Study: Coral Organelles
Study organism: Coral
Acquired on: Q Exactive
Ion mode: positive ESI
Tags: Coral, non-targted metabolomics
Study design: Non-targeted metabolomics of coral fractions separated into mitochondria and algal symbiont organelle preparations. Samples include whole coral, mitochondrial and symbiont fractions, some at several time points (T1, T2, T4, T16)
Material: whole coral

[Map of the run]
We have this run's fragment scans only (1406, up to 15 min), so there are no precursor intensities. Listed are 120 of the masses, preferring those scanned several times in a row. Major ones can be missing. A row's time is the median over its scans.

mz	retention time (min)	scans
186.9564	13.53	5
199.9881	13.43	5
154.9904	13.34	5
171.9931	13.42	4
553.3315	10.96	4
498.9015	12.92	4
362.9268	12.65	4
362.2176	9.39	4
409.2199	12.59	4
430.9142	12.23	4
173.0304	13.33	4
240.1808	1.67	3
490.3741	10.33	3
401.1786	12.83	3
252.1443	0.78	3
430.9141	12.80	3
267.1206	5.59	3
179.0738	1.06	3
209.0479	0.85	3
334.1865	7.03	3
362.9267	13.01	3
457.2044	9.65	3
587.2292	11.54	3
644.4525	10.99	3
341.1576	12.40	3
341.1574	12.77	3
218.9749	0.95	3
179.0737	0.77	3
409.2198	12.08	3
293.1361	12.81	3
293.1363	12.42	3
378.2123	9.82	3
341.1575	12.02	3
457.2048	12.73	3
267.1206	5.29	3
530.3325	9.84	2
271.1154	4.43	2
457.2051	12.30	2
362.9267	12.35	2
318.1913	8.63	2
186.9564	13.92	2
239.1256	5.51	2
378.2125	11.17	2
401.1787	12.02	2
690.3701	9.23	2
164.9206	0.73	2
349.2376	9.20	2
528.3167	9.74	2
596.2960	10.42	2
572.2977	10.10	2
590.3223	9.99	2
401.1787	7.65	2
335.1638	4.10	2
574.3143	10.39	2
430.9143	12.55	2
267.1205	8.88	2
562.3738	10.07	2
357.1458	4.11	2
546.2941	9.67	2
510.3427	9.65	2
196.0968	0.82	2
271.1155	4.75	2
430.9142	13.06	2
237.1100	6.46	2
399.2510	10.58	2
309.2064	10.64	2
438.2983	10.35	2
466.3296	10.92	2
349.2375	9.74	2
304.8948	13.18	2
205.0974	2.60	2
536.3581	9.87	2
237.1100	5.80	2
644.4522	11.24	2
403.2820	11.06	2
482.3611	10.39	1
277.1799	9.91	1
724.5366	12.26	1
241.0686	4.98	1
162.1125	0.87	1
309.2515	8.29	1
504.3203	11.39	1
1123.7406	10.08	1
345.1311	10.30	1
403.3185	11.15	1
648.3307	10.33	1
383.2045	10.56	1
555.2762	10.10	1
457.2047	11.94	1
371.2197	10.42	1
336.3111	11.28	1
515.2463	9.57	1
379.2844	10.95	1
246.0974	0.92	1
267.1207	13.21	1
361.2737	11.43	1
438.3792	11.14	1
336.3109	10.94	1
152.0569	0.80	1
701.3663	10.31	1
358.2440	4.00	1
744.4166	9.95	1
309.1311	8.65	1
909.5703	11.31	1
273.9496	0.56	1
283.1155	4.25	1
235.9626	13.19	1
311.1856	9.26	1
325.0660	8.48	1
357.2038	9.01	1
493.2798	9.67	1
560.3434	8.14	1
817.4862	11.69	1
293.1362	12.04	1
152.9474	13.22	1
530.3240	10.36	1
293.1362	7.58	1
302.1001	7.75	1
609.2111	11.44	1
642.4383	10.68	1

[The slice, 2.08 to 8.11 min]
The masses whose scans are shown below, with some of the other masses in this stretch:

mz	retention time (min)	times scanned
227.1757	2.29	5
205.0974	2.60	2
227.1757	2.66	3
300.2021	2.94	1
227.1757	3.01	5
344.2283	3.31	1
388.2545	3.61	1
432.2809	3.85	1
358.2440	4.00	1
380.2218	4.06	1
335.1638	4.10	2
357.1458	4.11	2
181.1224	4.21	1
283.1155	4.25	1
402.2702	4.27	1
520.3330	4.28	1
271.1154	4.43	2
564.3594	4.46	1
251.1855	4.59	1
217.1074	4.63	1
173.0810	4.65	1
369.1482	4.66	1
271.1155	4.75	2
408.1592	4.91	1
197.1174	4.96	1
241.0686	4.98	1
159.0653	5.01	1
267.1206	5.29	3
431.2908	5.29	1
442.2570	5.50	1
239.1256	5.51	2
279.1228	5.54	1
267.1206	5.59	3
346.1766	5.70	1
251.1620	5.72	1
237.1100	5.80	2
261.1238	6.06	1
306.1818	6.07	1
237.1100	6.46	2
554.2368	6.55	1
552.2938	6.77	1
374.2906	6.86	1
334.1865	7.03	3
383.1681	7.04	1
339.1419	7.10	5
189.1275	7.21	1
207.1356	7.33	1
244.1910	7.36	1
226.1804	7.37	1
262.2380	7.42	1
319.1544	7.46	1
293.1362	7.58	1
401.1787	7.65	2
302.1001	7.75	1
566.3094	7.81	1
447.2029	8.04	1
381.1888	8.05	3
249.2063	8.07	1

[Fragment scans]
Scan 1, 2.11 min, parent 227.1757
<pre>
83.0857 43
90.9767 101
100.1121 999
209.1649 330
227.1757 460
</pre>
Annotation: Composition C12H23N2O2+; not identified further.
Peak formulas, by exact mass:
  83.0857 C6H11+ loss of C6H12N2O2
  100.1121 C6H14N+ loss of C6H9NO2
  209.1649 C12H21N2O+ loss of H2O
  227.1757 precursor

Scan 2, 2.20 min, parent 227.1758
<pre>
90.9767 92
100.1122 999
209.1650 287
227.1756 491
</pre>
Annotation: Composition C12H23N2O2+; not identified further.
Peak formulas, by exact mass:
  100.1122 C6H14N+ loss of C6H9NO2
  209.1650 C12H21N2O+ loss of H2O
  227.1756 precursor

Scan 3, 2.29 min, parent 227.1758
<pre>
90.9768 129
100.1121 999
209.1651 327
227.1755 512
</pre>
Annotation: Composition C12H23N2O2+; not identified further.
Peak formulas, by exact mass:
  100.1121 C6H14N+ loss of C6H9NO2
  209.1651 C12H21N2O+ loss of H2O
  227.1755 precursor

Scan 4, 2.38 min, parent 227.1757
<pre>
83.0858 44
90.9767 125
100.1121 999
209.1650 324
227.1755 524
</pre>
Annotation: Composition C12H23N2O2+; not identified further.
Peak formulas, by exact mass:
  83.0858 C6H11+ loss of C6H12N2O2
  100.1121 C6H14N+ loss of C6H9NO2
  209.1650 C12H21N2O+ loss of H2O
  227.1755 precursor

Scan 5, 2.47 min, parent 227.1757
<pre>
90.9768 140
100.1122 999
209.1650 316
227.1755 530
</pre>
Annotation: Composition C12H23N2O2+; not identified further.
Peak formulas, by exact mass:
  100.1122 C6H14N+ loss of C6H9NO2
  209.1650 C12H21N2O+ loss of H2O
  227.1755 precursor

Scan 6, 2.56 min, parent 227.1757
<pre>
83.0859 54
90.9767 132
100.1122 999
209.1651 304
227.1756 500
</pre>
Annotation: Composition C12H23N2O2+; not identified further.
Peak formulas, by exact mass:
  83.0859 C6H11+ loss of C6H12N2O2
  100.1122 C6H14N+ loss of C6H9NO2
  209.1651 C12H21N2O+ loss of H2O
  227.1756 precursor

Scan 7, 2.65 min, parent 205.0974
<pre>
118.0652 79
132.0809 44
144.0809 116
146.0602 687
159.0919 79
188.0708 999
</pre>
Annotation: Level 2: Tryptophan | C11H12N2O2 | [M+H]+ | NC(Cc1c[nH]c2ccccc12)C(=O)O The spectrum does not separate it from O=C(O)CNCc1c[nH]c2ccccc12.
Peak formulas, by exact mass:
  118.0652 C8H8N+ loss of C3H5NO2
  132.0809 C9H10N+ loss of C2H3NO2
  144.0809 C10H10N+ loss of CH3NO2
  146.0602 C9H8NO+ loss of C2H5NO
  159.0919 C10H11N2+ loss of CH2O2
  188.0708 C11H10NO2+ loss of NH3

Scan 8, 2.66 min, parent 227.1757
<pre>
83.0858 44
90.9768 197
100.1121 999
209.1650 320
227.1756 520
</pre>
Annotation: Composition C12H23N2O2+; not identified further.
Peak formulas, by exact mass:
  83.0858 C6H11+ loss of C6H12N2O2
  100.1121 C6H14N+ loss of C6H9NO2
  209.1650 C12H21N2O+ loss of H2O
  227.1756 precursor

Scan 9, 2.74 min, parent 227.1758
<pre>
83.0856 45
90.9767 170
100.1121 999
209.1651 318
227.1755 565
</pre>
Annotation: Composition C12H23N2O2+; not identified further.
Peak formulas, by exact mass:
  83.0856 C6H11+ loss of C6H12N2O2
  100.1121 C6H14N+ loss of C6H9NO2
  209.1651 C12H21N2O+ loss of H2O
  227.1755 precursor

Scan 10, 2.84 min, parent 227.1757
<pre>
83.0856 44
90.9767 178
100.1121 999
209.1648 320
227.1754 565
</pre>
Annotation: Composition C12H23N2O2+; not identified further.
Peak formulas, by exact mass:
  83.0856 C6H11+ loss of C6H12N2O2
  100.1121 C6H14N+ loss of C6H9NO2
  209.1648 C12H21N2O+ loss of H2O
  227.1754 precursor

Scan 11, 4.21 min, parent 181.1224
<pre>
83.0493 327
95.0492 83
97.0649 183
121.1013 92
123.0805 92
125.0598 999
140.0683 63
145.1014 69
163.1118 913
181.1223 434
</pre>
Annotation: Composition C11H17O2+; not identified further.
Peak formulas, by exact mass:
  83.0493 C5H7O+ loss of C6H10O
  95.0492 C6H7O+ loss of C5H10O
  97.0649 C6H9O+ loss of C5H8O
  121.1013 C9H13+ loss of C2H4O2
  125.0598 C7H9O2+ loss of C4H8
  145.1014 C11H13+ loss of 2 H2O
  163.1118 C11H15O+ loss of H2O
  181.1223 precursor

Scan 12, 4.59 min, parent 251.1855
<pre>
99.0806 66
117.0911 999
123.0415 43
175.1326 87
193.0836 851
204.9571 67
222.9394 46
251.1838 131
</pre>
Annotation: Ion C12H27O5+, likely [M+H]+ of C12H26O5; structure open.
Candidates for C12H26O5 [M+H]+, with the chance of each:
  0.45 Tetrapropylene glycol, CC(O)COC(C)COC(C)COC(C)CO
  0.08 CC(O)COC(C)COCC(C)OCC(C)O
  0.07 CC(O)COCC(C)OC(C)COCC(C)O
  0.05 1-[2-[2-(2-hydroxypropoxy)propoxy]propoxy]propan-2-ol, CC(O)COCC(C)OCC(C)OCC(C)O
  0.03 CC(CO)OC(C)COCC(C)OC(C)CO (in silico)
  0.32 other
Peak formulas, by exact mass:
  99.0806 C6H11O+
  117.0911 C6H13O2+ loss of C6H14O3
  175.1326 C9H19O3+ loss of C3H8O2
  251.1838 precursor

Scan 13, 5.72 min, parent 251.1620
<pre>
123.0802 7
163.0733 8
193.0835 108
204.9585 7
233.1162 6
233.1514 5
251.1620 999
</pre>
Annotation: Composition C13H24NaO3+; not identified further.
Peak formulas, by exact mass:
  163.0733 C8H12NaO2+ loss of C5H12O
  193.0835 C9H14NaO3+ loss of C4H10
  233.1514 C13H22NaO2+ loss of H2O
  251.1620 precursor

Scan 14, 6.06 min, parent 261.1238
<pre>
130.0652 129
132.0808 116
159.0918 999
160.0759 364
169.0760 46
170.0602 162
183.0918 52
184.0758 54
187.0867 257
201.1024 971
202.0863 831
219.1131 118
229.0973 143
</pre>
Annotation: Composition C14H17N2O3+; not identified further.
Peak formulas, by exact mass:
  130.0652 C9H8N+ loss of C5H9NO3
  132.0808 C9H10N+ loss of C5H7NO3
  159.0918 C10H11N2+ loss of C4H6O3
  160.0759 C10H10NO+ loss of C4H7NO2
  169.0760 C11H9N2+ loss of C3H8O3
  170.0602 C11H8NO+ loss of C3H9NO2
  183.0918 C12H11N2+ loss of C2H6O3
  184.0758 C12H10NO+ loss of C2H7NO2
  187.0867 C11H11N2O+ loss of C3H6O2
  201.1024 C12H13N2O+ loss of C2H4O2
  202.0863 C12H12NO2+ loss of C2H5NO
  219.1131 C12H15N2O2+ loss of C2H2O
  229.0973 C13H13N2O2+ loss of CH4O

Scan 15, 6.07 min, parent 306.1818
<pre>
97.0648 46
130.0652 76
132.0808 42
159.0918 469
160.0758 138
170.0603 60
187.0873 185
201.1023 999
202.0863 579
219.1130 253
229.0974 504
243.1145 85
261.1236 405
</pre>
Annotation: Precursor loses C2H7N to 261.1236. Small ions: 159.0918 C10H11N2+, 130.0652 C9H8N+. Possible markers: 159.0918 (tryptophan immonium). Tentative formulas, best first: C16H24N3O3+, score 0.30.

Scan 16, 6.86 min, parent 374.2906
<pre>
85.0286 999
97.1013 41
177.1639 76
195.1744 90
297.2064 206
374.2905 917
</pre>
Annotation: Level 3: CAR 13:0;O | C20H39NO5 | [M+H]+. The places of the oxygens and of any double bond are not determined.
Peak formulas, by exact mass:
  85.0286 C4H5O2+
  97.1013 C7H13+
  177.1639 C13H21+
  195.1744 C13H23O+ loss of C7H17NO4
  297.2064 C17H29O4+
  374.2905 precursor

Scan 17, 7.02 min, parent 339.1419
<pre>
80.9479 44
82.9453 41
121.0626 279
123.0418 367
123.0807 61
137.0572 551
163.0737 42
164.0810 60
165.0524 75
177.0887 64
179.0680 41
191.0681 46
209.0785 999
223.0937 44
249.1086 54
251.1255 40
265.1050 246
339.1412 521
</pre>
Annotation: Ion C15H24NaO7+, likely [M+Na]+ of C15H24O7; structure open.
Peak formulas, by exact mass:
  121.0626 C6H10NaO+
  137.0572 C6H10NaO2+
  163.0737 C8H12NaO2+ loss of C7H12O5
  165.0524 C7H10NaO3+ loss of C8H14O4
  177.0887 C9H14NaO2+ loss of C6H10O5
  179.0680 C8H12NaO3+ loss of C7H12O4
  191.0681 C9H12NaO3+ loss of C6H12O4
  209.0785 C9H14NaO4+ loss of C6H10O3
  223.0937 C10H16NaO4+ loss of C5H8O3
  251.1255 C12H20NaO4+ loss of C3H4O3
  265.1050 C12H18NaO5+ loss of C3H6O2
  339.1412 precursor

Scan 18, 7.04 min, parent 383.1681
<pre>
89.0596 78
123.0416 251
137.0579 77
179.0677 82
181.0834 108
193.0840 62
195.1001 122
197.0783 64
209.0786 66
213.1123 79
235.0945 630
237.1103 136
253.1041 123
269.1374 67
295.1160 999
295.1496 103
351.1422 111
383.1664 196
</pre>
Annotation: Ion C17H28NaO8+, likely [M+Na]+ of C17H28O8; structure open.
Peak formulas, by exact mass:
  89.0596 C4H9O2+
  137.0579 C6H10NaO2+
  179.0677 C8H12NaO3+
  181.0834 C8H14NaO3+
  193.0840 C9H14NaO3+ loss of C8H14O5
  195.1001 C9H16NaO3+ loss of C8H12O5
  197.0783 C8H14NaO4+ loss of C9H14O4
  209.0786 C9H14NaO4+ loss of C8H14O4
  213.1123 C11H17O4+ loss of C6H11NaO4
  235.0945 C11H16NaO4+ loss of C6H12O4
  237.1103 C11H18NaO4+ loss of C6H10O4
  253.1041 C11H18NaO5+ loss of C6H10O3
  295.1160 C13H20NaO6+ loss of C4H8O2
  351.1422 C16H24NaO7+ loss of CH4O
  383.1664 precursor

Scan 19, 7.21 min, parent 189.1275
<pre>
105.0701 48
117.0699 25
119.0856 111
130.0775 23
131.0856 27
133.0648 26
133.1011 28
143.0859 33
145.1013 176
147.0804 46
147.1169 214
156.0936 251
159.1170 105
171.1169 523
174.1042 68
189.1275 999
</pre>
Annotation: Composition C13H17O+; not identified further.
Peak formulas, by exact mass:
  105.0701 C8H9+ loss of C5H8O
  117.0699 C9H9+ loss of C4H8O
  119.0856 C9H11+ loss of C4H6O
  131.0856 C10H11+ loss of C3H6O
  133.0648 C9H9O+ loss of C4H8
  133.1011 C10H13+ loss of C3H4O
  143.0859 C11H11+ loss of C2H6O
  145.1013 C11H13+ loss of C2H4O
  147.0804 C10H11O+ loss of C3H6
  147.1169 C11H15+ loss of C2H2O
  156.0936 C12H12+•
  159.1170 C12H15+ loss of CH2O
  171.1169 C13H15+ loss of H2O
  174.1042 C12H14O+•
  189.1275 precursor

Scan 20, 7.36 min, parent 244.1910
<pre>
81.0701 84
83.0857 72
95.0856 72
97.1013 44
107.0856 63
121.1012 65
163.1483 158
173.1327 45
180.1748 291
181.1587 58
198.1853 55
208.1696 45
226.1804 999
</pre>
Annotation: Ion C13H26NO3+, likely [M+H]+ of C13H25NO3; structure open.
Candidates for C13H25NO3 [M+H]+, with the chance of each:
  0.21 13-amino-13-oxotridecanoic acid, NC(=O)CCCCCCCCCCCC(=O)O (in silico)
  0.79 other
Peak formulas, by exact mass:
  81.0701 C6H9+ loss of C7H17NO3
  83.0857 C6H11+ loss of C7H15NO3
  95.0856 C7H11+ loss of C6H15NO3
  97.1013 C7H13+ loss of C6H13NO3
  107.0856 C8H11+
  121.1012 C9H13+
  163.1483 C12H19+
  173.1327 C13H17+
  180.1748 C12H22N+ loss of CH2O2 + H2O
  181.1587 C12H21O+ loss of CH5NO2
  198.1853 C12H24NO+ loss of CH2O2
  208.1696 C13H22NO+ loss of 2 H2O
  226.1804 C13H24NO2+ loss of H2O

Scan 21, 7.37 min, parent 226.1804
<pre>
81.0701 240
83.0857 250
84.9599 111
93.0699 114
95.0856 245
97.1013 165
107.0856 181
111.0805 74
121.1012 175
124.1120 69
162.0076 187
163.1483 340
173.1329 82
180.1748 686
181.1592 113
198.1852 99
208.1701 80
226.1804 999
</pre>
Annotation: Elutes with scan 20, and the two masses fit one molecule, C13H25NO3, as [M+H]+ there and [M+H-H2O]+ here. The ion is then C13H24NO2+.
Peak formulas, by exact mass:
  81.0701 C6H9+ loss of C7H15NO2
  83.0857 C6H11+ loss of C7H13NO2
  93.0699 C7H9+ loss of C6H15NO2
  95.0856 C7H11+ loss of C6H13NO2
  97.1013 C7H13+ loss of C6H11NO2
  107.0856 C8H11+ loss of C5H13NO2
  111.0805 C7H11O+ loss of C6H13NO
  121.1012 C9H13+ loss of C4H11NO2
  124.1120 C8H14N+ loss of C5H10O2
  163.1483 C12H19+ loss of CH5NO2
  173.1329 C13H17+ loss of 2 H2O + NH3
  180.1748 C12H22N+ loss of CH2O2
  181.1592 C12H21O+ loss of CH3NO
  208.1701 C13H22NO+ loss of H2O
  226.1804 precursor

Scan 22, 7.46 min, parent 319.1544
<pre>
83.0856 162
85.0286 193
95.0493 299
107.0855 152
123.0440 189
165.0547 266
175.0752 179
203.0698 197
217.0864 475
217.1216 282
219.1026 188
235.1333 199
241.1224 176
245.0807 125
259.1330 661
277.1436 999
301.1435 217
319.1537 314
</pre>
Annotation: Ion C18H23O5+, likely [M+H]+ of C18H22O5; structure open.
Peak formulas, by exact mass:
  83.0856 C6H11+
  85.0286 C4H5O2+
  95.0493 C6H7O+
  107.0855 C8H11+
  165.0547 C9H9O3+ loss of C9H14O2
  175.0752 C11H11O2+ loss of C7H12O3
  203.0698 C12H11O3+ loss of C6H12O2
  217.0864 C13H13O3+ loss of C5H10O2
  217.1216 C14H17O2+ loss of C4H6O3
  219.1026 C13H15O3+ loss of C5H8O2
  235.1333 C14H19O3+ loss of C4H4O2
  241.1224 C16H17O2+ loss of C2H6O3
  245.0807 C14H13O4+ loss of C4H10O
  259.1330 C16H19O3+ loss of C2H4O2
  277.1436 C16H21O4+ loss of C2H2O
  301.1435 C18H21O4+ loss of H2O
  319.1537 precursor

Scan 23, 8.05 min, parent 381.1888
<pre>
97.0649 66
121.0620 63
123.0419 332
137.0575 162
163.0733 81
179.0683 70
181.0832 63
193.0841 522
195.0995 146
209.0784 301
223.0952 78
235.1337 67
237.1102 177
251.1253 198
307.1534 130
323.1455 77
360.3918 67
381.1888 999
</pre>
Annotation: Ion C18H30NaO7+, likely [M+Na]+ of C18H30O7; structure open.
Peak formulas, by exact mass:
  97.0649 C6H9O+
  121.0620 C6H10NaO+
  137.0575 C6H10NaO2+
  163.0733 C8H12NaO2+
  179.0683 C8H12NaO3+
  181.0832 C8H14NaO3+
  193.0841 C9H14NaO3+ loss of C9H16O4
  195.0995 C9H16NaO3+ loss of C9H14O4
  209.0784 C9H14NaO4+ loss of C9H16O3
  235.1337 C14H19O3+
  237.1102 C11H18NaO4+ loss of C7H12O3
  251.1253 C12H20NaO4+ loss of C6H10O3
  307.1534 C17H23O5+
  381.1888 precursor

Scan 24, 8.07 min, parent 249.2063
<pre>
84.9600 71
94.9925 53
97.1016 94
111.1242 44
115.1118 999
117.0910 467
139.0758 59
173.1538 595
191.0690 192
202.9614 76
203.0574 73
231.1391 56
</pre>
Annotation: Ion C13H29O4+, likely [M+H]+ of C13H28O4; structure open.
Peak formulas, by exact mass:
  97.1016 C7H13+
  115.1118 C7H15O+ loss of C6H14O3
  117.0910 C6H13O2+ loss of C7H16O2
  173.1538 C10H21O2+ loss of C3H8O2

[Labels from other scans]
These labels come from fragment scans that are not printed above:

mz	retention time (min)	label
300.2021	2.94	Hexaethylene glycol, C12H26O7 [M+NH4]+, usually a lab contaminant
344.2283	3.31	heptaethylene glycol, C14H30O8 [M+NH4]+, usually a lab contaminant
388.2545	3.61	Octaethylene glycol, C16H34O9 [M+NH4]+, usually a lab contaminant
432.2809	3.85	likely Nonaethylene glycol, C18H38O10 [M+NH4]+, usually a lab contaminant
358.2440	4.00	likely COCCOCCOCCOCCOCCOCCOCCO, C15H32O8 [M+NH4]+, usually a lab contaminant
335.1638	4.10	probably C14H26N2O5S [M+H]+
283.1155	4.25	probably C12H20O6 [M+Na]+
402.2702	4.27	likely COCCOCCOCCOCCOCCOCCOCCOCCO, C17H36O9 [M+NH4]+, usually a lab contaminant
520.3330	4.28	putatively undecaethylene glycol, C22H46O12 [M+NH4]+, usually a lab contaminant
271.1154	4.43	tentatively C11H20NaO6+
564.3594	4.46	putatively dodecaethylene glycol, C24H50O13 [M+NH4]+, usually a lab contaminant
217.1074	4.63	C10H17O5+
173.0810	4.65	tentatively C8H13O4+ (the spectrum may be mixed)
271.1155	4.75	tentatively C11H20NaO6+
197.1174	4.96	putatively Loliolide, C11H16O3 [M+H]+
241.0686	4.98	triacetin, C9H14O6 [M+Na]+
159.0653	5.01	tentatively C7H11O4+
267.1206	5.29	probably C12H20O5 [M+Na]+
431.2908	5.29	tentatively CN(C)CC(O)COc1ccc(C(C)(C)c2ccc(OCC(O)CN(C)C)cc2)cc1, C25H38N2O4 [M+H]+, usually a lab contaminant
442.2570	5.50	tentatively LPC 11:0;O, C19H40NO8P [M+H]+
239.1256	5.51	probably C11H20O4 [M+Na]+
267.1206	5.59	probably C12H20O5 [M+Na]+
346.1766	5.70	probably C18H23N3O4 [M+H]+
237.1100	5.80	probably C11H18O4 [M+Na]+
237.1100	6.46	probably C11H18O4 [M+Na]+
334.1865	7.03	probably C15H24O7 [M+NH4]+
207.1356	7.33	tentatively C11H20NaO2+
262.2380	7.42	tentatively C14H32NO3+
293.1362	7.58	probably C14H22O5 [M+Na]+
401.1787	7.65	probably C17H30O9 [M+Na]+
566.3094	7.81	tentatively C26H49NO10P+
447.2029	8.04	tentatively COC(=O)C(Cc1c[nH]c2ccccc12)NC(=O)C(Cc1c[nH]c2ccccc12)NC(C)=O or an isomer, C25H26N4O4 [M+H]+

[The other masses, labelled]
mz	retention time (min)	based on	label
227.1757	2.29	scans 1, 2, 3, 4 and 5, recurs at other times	C12H23N2O2+ (perhaps background, or a peak's tail)
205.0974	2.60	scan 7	putatively Tryptophan or an isomer, C11H12N2O2 [M+H]+
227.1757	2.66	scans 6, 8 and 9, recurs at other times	C12H23N2O2+ (perhaps background, or a peak's tail)
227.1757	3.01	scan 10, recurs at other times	C12H23N2O2+ (perhaps background, or a peak's tail)
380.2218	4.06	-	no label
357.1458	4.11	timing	probably [M+Na]+ of the molecule that gives 335.1638 (C14H26N2O5S)
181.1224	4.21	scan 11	C11H17O2+
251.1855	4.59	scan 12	probably C12H26O5 [M+H]+
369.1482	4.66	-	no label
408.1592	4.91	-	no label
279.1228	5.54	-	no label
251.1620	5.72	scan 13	C13H24NaO3+
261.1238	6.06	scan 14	C14H17N2O3+
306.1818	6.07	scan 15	no label
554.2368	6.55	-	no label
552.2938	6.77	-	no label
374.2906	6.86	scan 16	CAR 13:0;O, C20H39NO5 [M+H]+
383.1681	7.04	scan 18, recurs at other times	probably C17H28O8 [M+Na]+ (perhaps background, or a peak's tail)
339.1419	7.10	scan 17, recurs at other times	probably C15H24O7 [M+Na]+ (perhaps background, or a peak's tail)
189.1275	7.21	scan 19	C13H17O+
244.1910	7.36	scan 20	probably C13H25NO3 [M+H]+
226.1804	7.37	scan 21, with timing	probably [M+H-H2O]+ of the molecule that gives 244.1910 (C13H25NO3)
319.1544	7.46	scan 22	probably C18H22O5 [M+H]+
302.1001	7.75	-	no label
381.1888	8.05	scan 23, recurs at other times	probably C18H30O7 [M+Na]+ (perhaps background, or a peak's tail)
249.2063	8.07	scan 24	probably C13H28O4 [M+H]+

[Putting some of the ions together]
- At 4.10 min, 2 masses probably come from one molecule, C14H26N2O5S: 335.1638 [M+H]+ and 357.1458 [M+Na]+.
- At 7.36 min, 2 masses probably come from one molecule, C13H25NO3: 244.1910 [M+H]+ and 226.1804 [M+H-H2O]+.